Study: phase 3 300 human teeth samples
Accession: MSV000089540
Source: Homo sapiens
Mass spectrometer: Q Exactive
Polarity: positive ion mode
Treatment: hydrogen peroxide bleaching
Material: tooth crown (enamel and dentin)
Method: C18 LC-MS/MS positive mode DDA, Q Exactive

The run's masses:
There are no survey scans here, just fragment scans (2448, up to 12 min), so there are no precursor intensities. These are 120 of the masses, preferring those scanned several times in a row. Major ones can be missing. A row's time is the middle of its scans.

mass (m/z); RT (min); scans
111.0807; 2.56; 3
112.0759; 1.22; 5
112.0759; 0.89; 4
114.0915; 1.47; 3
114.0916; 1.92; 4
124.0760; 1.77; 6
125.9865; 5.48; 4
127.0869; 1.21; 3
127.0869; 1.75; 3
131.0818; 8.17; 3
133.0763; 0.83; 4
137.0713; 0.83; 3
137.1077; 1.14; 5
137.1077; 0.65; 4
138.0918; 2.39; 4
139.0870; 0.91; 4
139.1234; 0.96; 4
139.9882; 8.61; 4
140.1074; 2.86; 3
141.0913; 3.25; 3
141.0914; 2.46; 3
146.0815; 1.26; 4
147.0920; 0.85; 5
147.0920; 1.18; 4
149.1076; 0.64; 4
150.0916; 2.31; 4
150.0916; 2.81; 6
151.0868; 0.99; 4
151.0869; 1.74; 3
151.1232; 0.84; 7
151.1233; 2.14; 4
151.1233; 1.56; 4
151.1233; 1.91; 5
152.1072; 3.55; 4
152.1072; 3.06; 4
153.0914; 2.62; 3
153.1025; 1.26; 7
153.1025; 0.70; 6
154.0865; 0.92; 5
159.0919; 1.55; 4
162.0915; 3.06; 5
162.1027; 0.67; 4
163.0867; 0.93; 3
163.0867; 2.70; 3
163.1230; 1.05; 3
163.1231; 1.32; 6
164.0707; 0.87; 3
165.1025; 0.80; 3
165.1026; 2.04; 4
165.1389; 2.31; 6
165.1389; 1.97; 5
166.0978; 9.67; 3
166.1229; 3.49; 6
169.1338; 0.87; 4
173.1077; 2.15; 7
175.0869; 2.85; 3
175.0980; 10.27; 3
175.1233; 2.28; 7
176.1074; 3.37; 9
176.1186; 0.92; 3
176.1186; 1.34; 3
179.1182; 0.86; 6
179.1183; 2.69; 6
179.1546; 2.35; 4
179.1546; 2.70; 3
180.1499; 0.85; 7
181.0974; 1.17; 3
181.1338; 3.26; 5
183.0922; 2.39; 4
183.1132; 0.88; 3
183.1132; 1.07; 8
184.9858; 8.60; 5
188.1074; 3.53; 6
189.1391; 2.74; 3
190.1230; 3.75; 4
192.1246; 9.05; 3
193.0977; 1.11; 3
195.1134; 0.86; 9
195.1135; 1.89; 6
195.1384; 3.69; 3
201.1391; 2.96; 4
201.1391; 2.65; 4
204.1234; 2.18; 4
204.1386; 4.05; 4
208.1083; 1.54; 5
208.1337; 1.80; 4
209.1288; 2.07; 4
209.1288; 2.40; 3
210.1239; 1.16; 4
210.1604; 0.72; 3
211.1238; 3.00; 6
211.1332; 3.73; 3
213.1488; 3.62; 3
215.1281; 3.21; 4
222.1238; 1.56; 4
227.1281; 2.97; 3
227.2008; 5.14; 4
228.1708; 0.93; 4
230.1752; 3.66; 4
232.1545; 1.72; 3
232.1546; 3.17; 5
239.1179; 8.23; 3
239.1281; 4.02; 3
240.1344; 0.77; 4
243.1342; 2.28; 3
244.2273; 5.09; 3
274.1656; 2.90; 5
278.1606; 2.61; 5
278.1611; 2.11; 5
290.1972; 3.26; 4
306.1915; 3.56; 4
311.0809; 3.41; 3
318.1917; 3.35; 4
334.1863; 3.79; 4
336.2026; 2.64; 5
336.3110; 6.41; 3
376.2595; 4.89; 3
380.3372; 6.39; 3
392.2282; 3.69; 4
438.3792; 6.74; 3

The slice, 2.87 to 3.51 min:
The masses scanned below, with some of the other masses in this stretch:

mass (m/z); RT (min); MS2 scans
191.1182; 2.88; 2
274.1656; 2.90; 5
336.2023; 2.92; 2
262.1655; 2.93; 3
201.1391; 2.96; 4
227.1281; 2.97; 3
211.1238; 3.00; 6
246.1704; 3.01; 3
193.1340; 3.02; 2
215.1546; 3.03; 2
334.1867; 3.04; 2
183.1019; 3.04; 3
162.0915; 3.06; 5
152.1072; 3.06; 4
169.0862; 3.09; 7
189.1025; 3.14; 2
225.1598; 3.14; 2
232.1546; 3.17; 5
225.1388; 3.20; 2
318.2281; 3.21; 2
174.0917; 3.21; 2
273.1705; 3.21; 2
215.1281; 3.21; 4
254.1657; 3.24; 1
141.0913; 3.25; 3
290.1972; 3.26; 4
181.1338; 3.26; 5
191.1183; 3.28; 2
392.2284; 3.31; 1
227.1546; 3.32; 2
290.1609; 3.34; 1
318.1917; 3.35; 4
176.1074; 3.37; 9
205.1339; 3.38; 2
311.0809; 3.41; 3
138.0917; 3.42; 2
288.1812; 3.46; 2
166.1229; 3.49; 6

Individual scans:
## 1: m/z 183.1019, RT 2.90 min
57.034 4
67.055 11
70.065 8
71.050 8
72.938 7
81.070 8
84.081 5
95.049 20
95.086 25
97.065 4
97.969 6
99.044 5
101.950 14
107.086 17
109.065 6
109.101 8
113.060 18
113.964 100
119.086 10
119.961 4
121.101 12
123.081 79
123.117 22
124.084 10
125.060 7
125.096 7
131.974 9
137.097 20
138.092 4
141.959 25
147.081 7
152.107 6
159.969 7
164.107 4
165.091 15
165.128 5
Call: C10H15O3+; most likely C10H14O3 as [M+H]+. No structure assigned. Confidence 0.80.
Peak formulas, by exact mass: m/z 57.034 C3H5O+; m/z 67.055 C5H7+; m/z 71.050 C4H7O+; m/z 81.070 C6H9+; m/z 95.049 C6H7O+ loss of C4H8O2; m/z 95.086 C7H11+ loss of C3H4O3; m/z 97.065 C6H9O+ loss of C4H6O2; m/z 99.044 C5H7O2+ loss of C5H8O; m/z 107.086 C8H11+ loss of C2H4O3; m/z 109.065 C7H9O+ loss of C3H6O2; m/z 109.101 C8H13+ loss of C2H2O3; m/z 113.060 C6H9O2+ loss of C4H6O; m/z 119.086 C9H11+ loss of CH2O2 + H2O; m/z 121.101 C9H13+ loss of CH2O3; m/z 123.081 C8H11O+ loss of C2H4O2; m/z 125.060 C7H9O2+ loss of C3H6O; m/z 125.096 C8H13O+ loss of C2H2O2; m/z 137.097 C9H13O+ loss of CH2O2; m/z 147.081 C10H11O+ loss of 2 H2O; m/z 165.091 C10H13O2+ loss of H2O

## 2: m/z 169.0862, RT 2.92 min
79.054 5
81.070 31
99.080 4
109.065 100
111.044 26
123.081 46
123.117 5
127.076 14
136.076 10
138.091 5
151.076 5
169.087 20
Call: Composition C9H13O3+; not identified further. Confidence 1.00.
Peak formulas, by exact mass: m/z 79.054 C6H7+ loss of C3H6O3; m/z 81.070 C6H9+ loss of C3H4O3; m/z 99.080 C6H11O+ loss of C3H2O2; m/z 109.065 C7H9O+ loss of C2H4O2; m/z 111.044 C6H7O2+ loss of C3H6O; m/z 123.081 C8H11O+ loss of CH2O2; m/z 127.076 C7H11O2+ loss of C2H2O; m/z 151.076 C9H11O2+ loss of H2O; m/z 169.087 C9H13O3+ precursor

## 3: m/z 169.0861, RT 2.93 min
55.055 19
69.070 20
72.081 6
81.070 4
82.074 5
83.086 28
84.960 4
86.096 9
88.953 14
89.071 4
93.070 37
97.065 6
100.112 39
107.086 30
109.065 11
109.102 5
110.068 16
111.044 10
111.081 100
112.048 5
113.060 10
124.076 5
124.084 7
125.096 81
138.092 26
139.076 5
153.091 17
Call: Composition C9H13O3+; not identified further. Confidence 1.00.
Peak formulas, by exact mass: m/z 55.055 C4H7+; m/z 69.070 C5H9+; m/z 81.070 C6H9+ loss of C3H4O3; m/z 83.086 C6H11+ loss of C3H2O3; m/z 93.070 C7H9+ loss of C2H4O3; m/z 97.065 C6H9O+ loss of C3H4O2; m/z 107.086 C8H11+ loss of CH2O3; m/z 109.065 C7H9O+ loss of C2H4O2; m/z 111.044 C6H7O2+ loss of C3H6O; m/z 111.081 C7H11O+ loss of C2H2O2; m/z 113.060 C6H9O2+ loss of C3H4O; m/z 125.096 C8H13O+ loss of CO2; m/z 139.076 C8H11O2+ loss of CH2O

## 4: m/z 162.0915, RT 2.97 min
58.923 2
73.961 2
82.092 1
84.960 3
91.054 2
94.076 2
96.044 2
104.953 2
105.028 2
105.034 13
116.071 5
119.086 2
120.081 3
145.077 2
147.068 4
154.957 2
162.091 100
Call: C10H12NO+; most likely C10H11NO as [M+H]+. No structure assigned. Confidence 0.93.
Structure candidates for C10H11NO [M+H]+, most likely first: C=CCNC=C1C=CC=CC1=O 5%; 3-methylimino-1-phenylpropan-1-one, CN=CCC(=O)c1ccccc1 5%; N-propylidenebenzamide, CCC=NC(=O)c1ccccc1 4%; something else 86%
Peak formulas, by exact mass: m/z 91.054 C7H7+ loss of C3H5NO; m/z 96.044 C5H6NO+ loss of C5H6; m/z 105.034 C7H5O+ loss of C3H7N; m/z 119.086 C9H11+ loss of HNCO; m/z 120.081 C8H10N+ loss of C2H2O; m/z 147.068 C9H9NO+•; m/z 162.091 C10H12NO+ precursor

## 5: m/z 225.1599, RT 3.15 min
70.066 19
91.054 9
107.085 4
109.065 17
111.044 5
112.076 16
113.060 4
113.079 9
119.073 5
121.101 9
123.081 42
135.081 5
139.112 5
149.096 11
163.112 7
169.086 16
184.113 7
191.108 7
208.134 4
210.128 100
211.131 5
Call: Composition C12H21N2O2+; not identified further. A better scan would help confirm this. Much of the strong signal is not assigned to this ion.

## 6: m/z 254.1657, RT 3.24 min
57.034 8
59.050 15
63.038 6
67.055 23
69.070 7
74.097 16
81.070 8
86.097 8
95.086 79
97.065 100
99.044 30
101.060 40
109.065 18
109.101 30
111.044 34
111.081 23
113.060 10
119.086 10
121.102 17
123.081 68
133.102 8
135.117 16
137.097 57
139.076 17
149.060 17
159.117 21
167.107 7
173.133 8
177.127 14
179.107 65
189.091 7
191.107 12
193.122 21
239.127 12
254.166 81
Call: Fragments with one fitting formula: 173.133 C13H17+, 159.117 C12H15+, 135.117 C10H15+, 133.102 C10H13+, 121.102 C9H13+, 119.086 C9H11+, 109.101 C8H13+, 95.086 C7H11+, 86.097 C5H12N+, 81.070 C6H9+, 74.097 C4H12N+, 69.070 C5H9+, 67.055 C5H7+.

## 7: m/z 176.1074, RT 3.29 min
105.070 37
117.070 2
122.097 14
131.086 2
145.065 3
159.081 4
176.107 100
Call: Composition C11H14NO+; not identified further. Confidence 1.00.
Peak formulas, by exact mass: m/z 105.070 C8H9+ loss of C3H5NO; m/z 117.070 C9H9+ loss of C2H5NO; m/z 122.097 C8H12N+ loss of C3H2O; m/z 131.086 C10H11+ loss of CH3NO; m/z 145.065 C10H9O+ loss of CH5N; m/z 159.081 C11H11O+ loss of NH3; m/z 176.107 C11H14NO+ precursor

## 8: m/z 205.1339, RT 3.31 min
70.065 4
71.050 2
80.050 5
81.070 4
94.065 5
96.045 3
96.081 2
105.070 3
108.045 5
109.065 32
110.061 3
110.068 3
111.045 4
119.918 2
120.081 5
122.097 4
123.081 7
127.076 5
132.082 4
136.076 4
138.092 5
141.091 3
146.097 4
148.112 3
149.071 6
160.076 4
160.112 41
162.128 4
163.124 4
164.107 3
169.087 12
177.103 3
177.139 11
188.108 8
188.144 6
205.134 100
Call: Composition C12H17N2O+; not identified further. Confidence 0.97.
Peak formulas, by exact mass: m/z 70.065 C4H8N+; m/z 71.050 C4H7O+; m/z 80.050 C5H6N+; m/z 81.070 C6H9+; m/z 94.065 C6H8N+; m/z 96.045 C5H6NO+; m/z 96.081 C6H10N+; m/z 105.070 C8H9+; m/z 108.045 C6H6NO+ loss of C6H11N; m/z 109.065 C7H9O+ loss of C5H8N2; m/z 110.061 C6H8NO+ loss of C6H9N; m/z 120.081 C8H10N+ loss of C4H7NO; m/z 122.097 C8H12N+ loss of C4H5NO; m/z 123.081 C8H11O+ loss of C4H6N2; m/z 132.082 C9H10N+ loss of C3H7NO; m/z 136.076 C8H10NO+ loss of C4H7N; m/z 138.092 C8H12NO+ loss of C4H5N; m/z 146.097 C10H12N+ loss of C2H5NO; m/z 148.112 C10H14N+ loss of C2H3NO; m/z 149.071 C8H9N2O+ loss of C4H8; m/z 160.076 C10H10NO+ loss of C2H7N; m/z 160.112 C11H14N+ loss of CH3NO; m/z 162.128 C11H16N+ loss of HNCO; m/z 163.124 C10H15N2+ loss of C2H2O; m/z 164.107 C10H14NO+ loss of C2H3N; m/z 177.103 C10H13N2O+ loss of C2H4; m/z 177.139 C11H17N2+ loss of CO; m/z 188.108 C12H14NO+ loss of NH3; m/z 205.134 C12H17N2O+ precursor

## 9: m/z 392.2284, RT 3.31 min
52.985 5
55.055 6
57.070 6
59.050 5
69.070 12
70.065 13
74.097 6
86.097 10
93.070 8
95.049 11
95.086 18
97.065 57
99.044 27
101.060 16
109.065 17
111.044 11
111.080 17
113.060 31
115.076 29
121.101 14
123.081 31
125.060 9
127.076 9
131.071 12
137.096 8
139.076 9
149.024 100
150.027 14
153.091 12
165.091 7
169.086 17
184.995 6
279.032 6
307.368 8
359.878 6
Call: C18H34NO8+; most likely C18H30O8 as [M+NH4]+. No structure assigned. Confidence 0.94.
Peak formulas, by exact mass: m/z 55.055 C4H7+; m/z 57.070 C4H9+; m/z 59.050 C3H7O+; m/z 69.070 C5H9+; m/z 93.070 C7H9+; m/z 95.049 C6H7O+; m/z 95.086 C7H11+; m/z 97.065 C6H9O+; m/z 99.044 C5H7O2+; m/z 101.060 C5H9O2+; m/z 109.065 C7H9O+; m/z 111.044 C6H7O2+; m/z 111.080 C7H11O+; m/z 113.060 C6H9O2+; m/z 115.076 C6H11O2+; m/z 121.101 C9H13+; m/z 123.081 C8H11O+; m/z 125.060 C7H9O2+; m/z 127.076 C7H11O2+; m/z 131.071 C6H11O3+; m/z 137.096 C9H13O+; m/z 139.076 C8H11O2+; m/z 149.024 C8H5O3+; m/z 153.091 C9H13O2+; m/z 165.091 C10H13O2+; m/z 169.086 C9H13O3+

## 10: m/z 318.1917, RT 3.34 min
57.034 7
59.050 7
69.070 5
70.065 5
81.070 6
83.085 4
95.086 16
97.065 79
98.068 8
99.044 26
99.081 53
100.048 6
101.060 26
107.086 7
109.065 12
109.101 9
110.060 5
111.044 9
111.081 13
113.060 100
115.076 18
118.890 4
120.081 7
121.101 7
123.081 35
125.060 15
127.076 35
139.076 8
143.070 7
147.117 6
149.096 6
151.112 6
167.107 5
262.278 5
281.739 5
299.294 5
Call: C15H28NO6+; most likely C15H24O6 as [M+NH4]+. No structure assigned. Confidence 0.94.
Peak formulas, by exact mass: m/z 57.034 C3H5O+; m/z 59.050 C3H7O+; m/z 69.070 C5H9+; m/z 81.070 C6H9+; m/z 83.085 C6H11+; m/z 95.086 C7H11+; m/z 97.065 C6H9O+; m/z 99.044 C5H7O2+; m/z 99.081 C6H11O+; m/z 101.060 C5H9O2+; m/z 107.086 C8H11+; m/z 109.065 C7H9O+; m/z 109.101 C8H13+; m/z 111.044 C6H7O2+; m/z 111.081 C7H11O+; m/z 113.060 C6H9O2+; m/z 115.076 C6H11O2+; m/z 121.101 C9H13+; m/z 123.081 C8H11O+; m/z 125.060 C7H9O2+; m/z 127.076 C7H11O2+; m/z 139.076 C8H11O2+; m/z 143.070 C7H11O3+; m/z 147.117 C11H15+; m/z 149.096 C10H13O+; m/z 151.112 C10H15O+; m/z 167.107 C10H15O2+

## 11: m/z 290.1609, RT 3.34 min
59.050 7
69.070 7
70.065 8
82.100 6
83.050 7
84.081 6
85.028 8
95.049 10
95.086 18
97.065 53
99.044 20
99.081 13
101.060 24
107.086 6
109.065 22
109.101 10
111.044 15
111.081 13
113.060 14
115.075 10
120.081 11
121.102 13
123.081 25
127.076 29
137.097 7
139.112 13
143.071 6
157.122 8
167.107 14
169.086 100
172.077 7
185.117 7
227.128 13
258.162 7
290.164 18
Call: C13H24NO6+; most likely C13H20O6 as [M+NH4]+. No structure assigned. Confidence 0.91.
Peak formulas, by exact mass: m/z 59.050 C3H7O+; m/z 69.070 C5H9+; m/z 83.050 C5H7O+; m/z 85.028 C4H5O2+; m/z 95.049 C6H7O+; m/z 95.086 C7H11+; m/z 97.065 C6H9O+; m/z 99.044 C5H7O2+; m/z 99.081 C6H11O+; m/z 101.060 C5H9O2+; m/z 107.086 C8H11+; m/z 109.065 C7H9O+; m/z 109.101 C8H13+; m/z 111.044 C6H7O2+; m/z 111.081 C7H11O+; m/z 113.060 C6H9O2+; m/z 115.075 C6H11O2+; m/z 121.102 C9H13+; m/z 123.081 C8H11O+; m/z 127.076 C7H11O2+; m/z 137.097 C9H13O+; m/z 139.112 C9H15O+; m/z 143.071 C7H11O3+; m/z 157.122 C9H17O2+; m/z 167.107 C10H15O2+; m/z 169.086 C9H13O3+; m/z 172.077 C11H10NO+; m/z 185.117 C10H17O3+; m/z 227.128 C12H19O4+ loss of CH5NO2

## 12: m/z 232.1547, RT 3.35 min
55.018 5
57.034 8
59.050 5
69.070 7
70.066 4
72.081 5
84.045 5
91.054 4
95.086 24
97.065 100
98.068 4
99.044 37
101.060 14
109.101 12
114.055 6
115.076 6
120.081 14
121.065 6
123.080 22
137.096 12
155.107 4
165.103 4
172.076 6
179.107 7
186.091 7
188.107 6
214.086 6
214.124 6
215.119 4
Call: C11H22NO4+; most likely C11H18O4 as [M+NH4]+. No structure assigned. Confidence 0.95.
Peak formulas, by exact mass: m/z 55.018 C3H3O+; m/z 57.034 C3H5O+; m/z 59.050 C3H7O+; m/z 69.070 C5H9+; m/z 91.054 C7H7+; m/z 95.086 C7H11+; m/z 97.065 C6H9O+; m/z 99.044 C5H7O2+; m/z 101.060 C5H9O2+; m/z 109.101 C8H13+; m/z 115.076 C6H11O2+; m/z 121.065 C8H9O+; m/z 123.080 C8H11O+; m/z 137.096 C9H13O+; m/z 155.107 C9H15O2+ loss of C2H7NO2; m/z 179.107 C11H15O2+ loss of 2 H2O + NH3

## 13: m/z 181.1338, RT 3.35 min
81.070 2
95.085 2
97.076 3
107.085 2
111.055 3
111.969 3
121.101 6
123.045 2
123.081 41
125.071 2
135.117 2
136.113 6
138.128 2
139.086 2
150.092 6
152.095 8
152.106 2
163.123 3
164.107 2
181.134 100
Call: Composition C10H17N2O+; not identified further. Confidence 1.00.
Peak formulas, by exact mass: m/z 81.070 C6H9+; m/z 95.085 C7H11+ loss of C3H6N2O; m/z 97.076 C5H9N2+ loss of C5H8O; m/z 107.085 C8H11+ loss of C2H6N2O; m/z 111.055 C5H7N2O+ loss of C5H10; m/z 121.101 C9H13+ loss of CH4N2O; m/z 123.081 C8H11O+ loss of C2H6N2; m/z 125.071 C6H9N2O+ loss of C4H8; m/z 136.113 C9H14N+ loss of CH3NO; m/z 138.128 C9H16N+ loss of HNCO; m/z 139.086 C7H11N2O+ loss of C3H6; m/z 150.092 C9H12NO+ loss of CH5N; m/z 152.095 C8H12N2O+•; m/z 163.123 C10H15N2+ loss of H2O; m/z 164.107 C10H14NO+ loss of NH3; m/z 181.134 C10H17N2O+ precursor

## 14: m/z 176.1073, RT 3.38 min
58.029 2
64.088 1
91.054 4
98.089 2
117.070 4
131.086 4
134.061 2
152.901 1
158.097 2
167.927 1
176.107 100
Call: C11H14NO+; most likely C11H13NO as [M+H]+. No structure assigned. Confidence 0.88.
Peak formulas, by exact mass: m/z 58.029 C2H4NO+; m/z 91.054 C7H7+ loss of C4H7NO; m/z 117.070 C9H9+ loss of C2H5NO; m/z 131.086 C10H11+ loss of CH3NO; m/z 134.061 C8H8NO+ loss of C3H6; m/z 158.097 C11H12N+ loss of H2O; m/z 176.107 C11H14NO+ precursor

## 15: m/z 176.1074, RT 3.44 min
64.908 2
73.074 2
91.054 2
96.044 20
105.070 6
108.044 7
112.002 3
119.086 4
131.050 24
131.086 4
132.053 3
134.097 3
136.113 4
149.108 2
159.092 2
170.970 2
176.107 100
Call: Composition C11H14NO+; not identified further. Confidence 1.00.
Peak formulas, by exact mass: m/z 91.054 C7H7+ loss of C4H7NO; m/z 96.044 C5H6NO+ loss of C6H8; m/z 105.070 C8H9+ loss of C3H5NO; m/z 108.044 C6H6NO+ loss of C5H8; m/z 119.086 C9H11+ loss of C2H3NO; m/z 131.050 C9H7O+ loss of C2H7N; m/z 131.086 C10H11+ loss of CH3NO; m/z 134.097 C9H12N+ loss of C2H2O; m/z 176.107 C11H14NO+ precursor

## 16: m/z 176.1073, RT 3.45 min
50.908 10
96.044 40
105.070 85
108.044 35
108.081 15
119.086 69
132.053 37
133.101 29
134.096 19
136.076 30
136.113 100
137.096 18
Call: Composition C11H14NO+; not identified further. Confidence 0.97.
Peak formulas, by exact mass: m/z 96.044 C5H6NO+ loss of C6H8; m/z 105.070 C8H9+ loss of C3H5NO; m/z 108.044 C6H6NO+ loss of C5H8; m/z 108.081 C7H10N+ loss of C4H4O; m/z 119.086 C9H11+ loss of C2H3NO; m/z 133.101 C10H13+ loss of HNCO; m/z 134.096 C9H12N+ loss of C2H2O; m/z 136.076 C8H10NO+ loss of C3H4; m/z 137.096 C9H13O+ loss of C2HN

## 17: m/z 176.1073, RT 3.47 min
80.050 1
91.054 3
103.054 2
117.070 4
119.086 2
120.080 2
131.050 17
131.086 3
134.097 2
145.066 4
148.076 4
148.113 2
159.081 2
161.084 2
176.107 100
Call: Composition C11H14NO+; not identified further. Confidence 1.00.
Peak formulas, by exact mass: m/z 80.050 C5H6N+ loss of C6H8O; m/z 91.054 C7H7+ loss of C4H7NO; m/z 103.054 C8H7+ loss of C3H7NO; m/z 117.070 C9H9+ loss of C2H5NO; m/z 119.086 C9H11+ loss of C2H3NO; m/z 120.080 C8H10N+ loss of C3H4O; m/z 131.050 C9H7O+ loss of C2H7N; m/z 131.086 C10H11+ loss of CH3NO; m/z 134.097 C9H12N+ loss of C2H2O; m/z 145.066 C10H9O+ loss of CH5N; m/z 148.076 C9H10NO+ loss of C2H4; m/z 148.113 C10H14N+ loss of CO; m/z 159.081 C11H11O+ loss of NH3; m/z 161.084 C10H11NO+•; m/z 176.107 C11H14NO+ precursor

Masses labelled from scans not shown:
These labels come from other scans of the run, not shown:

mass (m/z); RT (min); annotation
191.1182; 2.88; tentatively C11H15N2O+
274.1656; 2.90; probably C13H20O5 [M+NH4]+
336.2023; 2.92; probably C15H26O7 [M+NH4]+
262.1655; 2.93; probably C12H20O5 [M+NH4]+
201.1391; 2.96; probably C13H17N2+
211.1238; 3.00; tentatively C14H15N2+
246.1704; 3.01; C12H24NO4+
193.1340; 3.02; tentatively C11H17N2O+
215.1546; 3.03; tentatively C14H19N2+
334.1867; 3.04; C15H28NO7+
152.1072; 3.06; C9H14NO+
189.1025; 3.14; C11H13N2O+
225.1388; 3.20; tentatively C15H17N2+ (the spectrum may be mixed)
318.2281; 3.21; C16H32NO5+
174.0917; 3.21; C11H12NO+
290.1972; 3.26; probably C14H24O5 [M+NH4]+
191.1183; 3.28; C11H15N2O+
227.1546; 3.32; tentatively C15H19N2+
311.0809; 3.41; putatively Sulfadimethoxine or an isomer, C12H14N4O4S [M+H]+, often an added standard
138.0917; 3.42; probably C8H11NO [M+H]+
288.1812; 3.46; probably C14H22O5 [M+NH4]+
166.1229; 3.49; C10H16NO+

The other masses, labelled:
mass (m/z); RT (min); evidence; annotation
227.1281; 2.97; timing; probably [M+H-H2O]+ of the molecule that gives 262.1655 (C12H20O5)
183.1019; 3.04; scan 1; probably C10H14O3 [M+H]+
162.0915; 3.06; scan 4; probably C10H11NO [M+H]+
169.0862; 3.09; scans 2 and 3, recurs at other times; C9H13O3+ (perhaps background, or a peak's tail)
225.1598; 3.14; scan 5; probably C12H21N2O2+ (the spectrum may be mixed)
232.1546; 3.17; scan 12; probably C11H18O4 [M+NH4]+
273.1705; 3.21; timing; probably [M+H]+ of the molecule that gives 290.1972 (C14H24O5)
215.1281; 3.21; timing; probably [M+H]+ of the molecule that gives 232.1546 (C11H18O4)
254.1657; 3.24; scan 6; unknown
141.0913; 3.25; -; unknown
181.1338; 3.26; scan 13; C10H17N2O+
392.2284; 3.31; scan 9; probably C18H30O8 [M+NH4]+
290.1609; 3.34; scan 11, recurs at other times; probably C13H20O6 [M+NH4]+ (perhaps background, or a peak's tail)
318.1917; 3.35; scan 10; probably C15H24O6 [M+NH4]+
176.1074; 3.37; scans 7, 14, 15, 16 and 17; probably C11H13NO [M+H]+
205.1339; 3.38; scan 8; C12H17N2O+

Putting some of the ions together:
- At 2.93 min, 2 masses probably come from one molecule, C12H20O5: 262.1655 [M+NH4]+ and 227.1281 [M+H-H2O]+.
- At 3.17 min, 2 masses probably come from one molecule, C11H18O4: 232.1546 [M+NH4]+ and 215.1281 [M+H]+.
- At 3.26 min, 2 masses probably come from one molecule, C14H24O5: 290.1972 [M+NH4]+ and 273.1705 [M+H]+.